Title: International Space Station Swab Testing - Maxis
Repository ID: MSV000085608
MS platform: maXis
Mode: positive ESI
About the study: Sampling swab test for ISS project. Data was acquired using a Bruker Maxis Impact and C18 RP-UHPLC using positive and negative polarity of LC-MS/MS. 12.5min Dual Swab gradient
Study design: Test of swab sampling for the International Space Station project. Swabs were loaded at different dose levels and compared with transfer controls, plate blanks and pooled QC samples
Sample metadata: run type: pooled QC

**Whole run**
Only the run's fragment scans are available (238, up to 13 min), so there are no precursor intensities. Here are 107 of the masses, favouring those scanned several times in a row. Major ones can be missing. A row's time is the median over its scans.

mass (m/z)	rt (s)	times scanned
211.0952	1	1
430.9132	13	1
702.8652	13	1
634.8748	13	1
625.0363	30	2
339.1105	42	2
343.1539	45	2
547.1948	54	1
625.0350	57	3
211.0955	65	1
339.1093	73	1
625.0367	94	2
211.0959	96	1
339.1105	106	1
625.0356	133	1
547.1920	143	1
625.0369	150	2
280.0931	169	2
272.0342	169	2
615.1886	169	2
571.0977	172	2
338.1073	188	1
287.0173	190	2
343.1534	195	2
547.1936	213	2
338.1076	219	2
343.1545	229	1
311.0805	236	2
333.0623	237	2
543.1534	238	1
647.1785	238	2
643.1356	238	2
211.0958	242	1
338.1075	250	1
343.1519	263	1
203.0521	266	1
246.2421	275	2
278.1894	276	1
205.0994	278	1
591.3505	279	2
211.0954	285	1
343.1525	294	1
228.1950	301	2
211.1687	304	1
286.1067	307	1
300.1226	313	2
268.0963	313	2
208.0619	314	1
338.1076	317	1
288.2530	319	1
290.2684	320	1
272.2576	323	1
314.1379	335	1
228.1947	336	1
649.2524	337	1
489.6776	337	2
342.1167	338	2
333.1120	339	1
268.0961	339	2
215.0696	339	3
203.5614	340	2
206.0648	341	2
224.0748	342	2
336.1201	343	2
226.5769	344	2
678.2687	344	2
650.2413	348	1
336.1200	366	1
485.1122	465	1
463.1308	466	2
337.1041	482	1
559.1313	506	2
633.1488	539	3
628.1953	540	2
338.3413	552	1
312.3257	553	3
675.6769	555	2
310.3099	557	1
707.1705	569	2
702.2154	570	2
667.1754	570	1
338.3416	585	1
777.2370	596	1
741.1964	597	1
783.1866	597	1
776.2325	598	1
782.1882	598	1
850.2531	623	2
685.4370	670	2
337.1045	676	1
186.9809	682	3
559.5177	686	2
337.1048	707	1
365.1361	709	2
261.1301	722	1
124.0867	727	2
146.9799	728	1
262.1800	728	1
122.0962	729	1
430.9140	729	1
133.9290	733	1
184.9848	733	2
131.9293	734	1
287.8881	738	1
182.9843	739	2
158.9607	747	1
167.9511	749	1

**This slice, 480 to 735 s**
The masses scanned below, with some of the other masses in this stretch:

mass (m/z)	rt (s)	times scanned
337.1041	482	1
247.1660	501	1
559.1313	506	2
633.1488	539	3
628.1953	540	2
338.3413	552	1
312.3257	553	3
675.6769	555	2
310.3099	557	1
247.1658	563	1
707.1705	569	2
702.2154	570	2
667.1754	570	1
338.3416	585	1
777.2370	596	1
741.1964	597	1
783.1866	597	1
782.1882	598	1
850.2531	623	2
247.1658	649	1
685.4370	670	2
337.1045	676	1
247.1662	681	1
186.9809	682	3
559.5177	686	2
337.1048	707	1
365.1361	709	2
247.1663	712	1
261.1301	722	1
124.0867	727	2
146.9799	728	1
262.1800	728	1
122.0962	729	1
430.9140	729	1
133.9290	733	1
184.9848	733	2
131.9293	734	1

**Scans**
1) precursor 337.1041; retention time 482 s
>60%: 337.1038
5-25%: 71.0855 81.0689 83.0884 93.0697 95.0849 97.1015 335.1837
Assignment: [M+Na]+ of C18H18O5; best candidate, uncertain: Diethylene glycol dibenzoate, O=C(OCCOCCOC(=O)c1ccccc1)c1ccccc1. Another ion of the same compound would help confirm this.
Peak formulas, by exact mass:
  71.0855: C5H11+
  97.1015: C7H13+
  337.1038: precursor

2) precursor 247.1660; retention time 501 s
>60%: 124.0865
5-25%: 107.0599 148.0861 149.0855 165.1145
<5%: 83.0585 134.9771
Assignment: Ion formula probably C12H19N6+.
Peak formulas, by exact mass:
  107.0599: C6H7N2+ (loss of C6H12N4)
  124.0865: C6H10N3+ (loss of C6H9N3)
  148.0861: C8H10N3+ (loss of C4H9N3)
  165.1145: C8H13N4+ (loss of C4H6N2)

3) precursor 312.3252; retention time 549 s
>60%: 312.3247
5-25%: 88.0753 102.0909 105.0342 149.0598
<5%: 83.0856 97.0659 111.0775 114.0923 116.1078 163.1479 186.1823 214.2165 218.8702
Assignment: Ion formula probably C20H42NO+. A better scan would help confirm this.

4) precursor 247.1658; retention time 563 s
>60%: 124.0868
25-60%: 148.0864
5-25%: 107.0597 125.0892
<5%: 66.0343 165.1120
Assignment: Ion formula probably C12H19N6+.
Peak formulas, by exact mass:
  66.0343: C4H4N+ (loss of C8H15N5)
  107.0597: C6H7N2+ (loss of C6H12N4)
  124.0868: C6H10N3+ (loss of C6H9N3)
  148.0864: C8H10N3+ (loss of C4H9N3)

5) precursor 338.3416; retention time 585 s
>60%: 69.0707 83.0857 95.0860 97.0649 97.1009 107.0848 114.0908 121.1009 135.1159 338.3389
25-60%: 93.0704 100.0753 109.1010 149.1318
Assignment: Ion C22H44NO+, likely [M+H]+ of C22H43NO; structure open. Class: Fatty Acyls.
Peak formulas, by exact mass:
  69.0707: C5H9+
  83.0857: C6H11+
  93.0704: C7H9+
  95.0860: C7H11+
  97.0649: C6H9O+
  97.1009: C7H13+
  100.0753: C5H10NO+
  107.0848: C8H11+
  109.1010: C8H13+
  114.0908: C6H12NO+
  121.1009: C9H13+
  135.1159: C10H15+
  149.1318: C11H17+
  338.3389: precursor

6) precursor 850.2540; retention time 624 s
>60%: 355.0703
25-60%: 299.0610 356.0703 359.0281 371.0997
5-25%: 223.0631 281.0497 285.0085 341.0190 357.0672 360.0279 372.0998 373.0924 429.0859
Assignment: Reads as siloxane background ion.

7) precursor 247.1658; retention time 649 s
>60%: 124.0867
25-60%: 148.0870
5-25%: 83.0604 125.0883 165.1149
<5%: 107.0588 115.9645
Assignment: Ion formula probably C12H19N6+.
Peak formulas, by exact mass:
  83.0604: C4H7N2+ (loss of C8H12N4)
  124.0867: C6H10N3+ (loss of C6H9N3)
  148.0870: C8H10N3+ (loss of C4H9N3)
  165.1149: C8H13N4+ (loss of C4H6N2)

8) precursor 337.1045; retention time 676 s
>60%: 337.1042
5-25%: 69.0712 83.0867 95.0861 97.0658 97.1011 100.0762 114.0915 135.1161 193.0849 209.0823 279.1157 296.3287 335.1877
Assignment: Ion formula probably C18H18NaO5+. The call may need more than this one scan.

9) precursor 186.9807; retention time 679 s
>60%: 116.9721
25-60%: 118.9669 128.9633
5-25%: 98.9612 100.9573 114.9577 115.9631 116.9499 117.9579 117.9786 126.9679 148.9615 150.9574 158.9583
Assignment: Reads as inorganic or metal-containing ion.

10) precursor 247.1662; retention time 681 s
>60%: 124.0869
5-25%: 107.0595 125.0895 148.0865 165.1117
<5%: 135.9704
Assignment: Ion formula probably C12H19N6+.
Peak formulas, by exact mass:
  107.0595: C6H7N2+ (loss of C6H12N4)
  124.0869: C6H10N3+ (loss of C6H9N3)
  148.0865: C8H10N3+ (loss of C4H9N3)

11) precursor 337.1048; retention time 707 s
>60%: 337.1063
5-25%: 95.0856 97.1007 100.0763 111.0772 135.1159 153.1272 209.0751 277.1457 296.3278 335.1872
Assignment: Ion formula probably C18H18NaO5+. The call may need more than this one scan.

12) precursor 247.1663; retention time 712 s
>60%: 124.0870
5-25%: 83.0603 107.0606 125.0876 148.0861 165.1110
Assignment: Ion formula probably C12H19N6+.
Peak formulas, by exact mass:
  83.0603: C4H7N2+ (loss of C8H12N4)
  107.0606: C6H7N2+ (loss of C6H12N4)
  124.0870: C6H10N3+ (loss of C6H9N3)
  148.0861: C8H10N3+ (loss of C4H9N3)

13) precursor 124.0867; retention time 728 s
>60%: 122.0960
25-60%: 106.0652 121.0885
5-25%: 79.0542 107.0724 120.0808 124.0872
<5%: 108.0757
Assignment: Ion formula probably C6H10N3+. Possibly formed in the source. Much of the strong signal is not assigned to this ion.

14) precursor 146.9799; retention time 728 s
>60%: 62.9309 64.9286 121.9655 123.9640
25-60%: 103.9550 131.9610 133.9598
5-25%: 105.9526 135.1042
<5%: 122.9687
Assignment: Reads as inorganic or metal-containing ion.

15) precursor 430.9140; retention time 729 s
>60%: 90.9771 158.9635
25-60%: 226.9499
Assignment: Reads as salt cluster ion.

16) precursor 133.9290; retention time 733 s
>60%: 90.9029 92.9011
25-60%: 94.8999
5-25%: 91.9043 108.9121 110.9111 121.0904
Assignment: Reads as inorganic or metal-containing ion.

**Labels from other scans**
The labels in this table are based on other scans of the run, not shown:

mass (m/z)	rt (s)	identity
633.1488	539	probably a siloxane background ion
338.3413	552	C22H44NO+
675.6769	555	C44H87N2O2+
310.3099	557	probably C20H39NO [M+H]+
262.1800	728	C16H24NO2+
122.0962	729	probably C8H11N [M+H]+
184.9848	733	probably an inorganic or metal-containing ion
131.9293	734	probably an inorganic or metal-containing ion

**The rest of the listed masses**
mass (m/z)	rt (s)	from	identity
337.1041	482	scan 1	tentatively Diethylene glycol dibenzoate, C18H18O5 [M+Na]+, usually a lab contaminant
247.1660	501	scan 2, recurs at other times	tentatively C12H19N6+ (perhaps background, or a peak's tail)
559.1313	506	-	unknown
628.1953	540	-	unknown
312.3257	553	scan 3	tentatively C20H42NO+
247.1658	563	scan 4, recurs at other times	tentatively C12H19N6+ (perhaps background, or a peak's tail)
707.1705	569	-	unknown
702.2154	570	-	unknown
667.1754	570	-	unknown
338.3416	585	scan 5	probably C22H43NO [M+H]+
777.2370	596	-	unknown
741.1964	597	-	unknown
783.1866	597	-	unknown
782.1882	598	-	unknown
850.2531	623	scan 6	probably a siloxane background ion
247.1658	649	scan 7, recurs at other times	tentatively C12H19N6+ (perhaps background, or a peak's tail)
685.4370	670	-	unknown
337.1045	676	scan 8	tentatively C18H18NaO5+
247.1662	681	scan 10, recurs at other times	tentatively C12H19N6+ (perhaps background, or a peak's tail)
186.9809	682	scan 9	probably an inorganic or metal-containing ion
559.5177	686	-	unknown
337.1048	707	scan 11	tentatively C18H18NaO5+
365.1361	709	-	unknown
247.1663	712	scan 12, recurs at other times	tentatively C12H19N6+ (perhaps background, or a peak's tail)
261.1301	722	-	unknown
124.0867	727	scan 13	tentatively C6H10N3+ (the spectrum may be mixed)
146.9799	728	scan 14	probably an inorganic or metal-containing ion
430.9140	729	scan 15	probably a salt cluster ion
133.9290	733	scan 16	probably an inorganic or metal-containing ion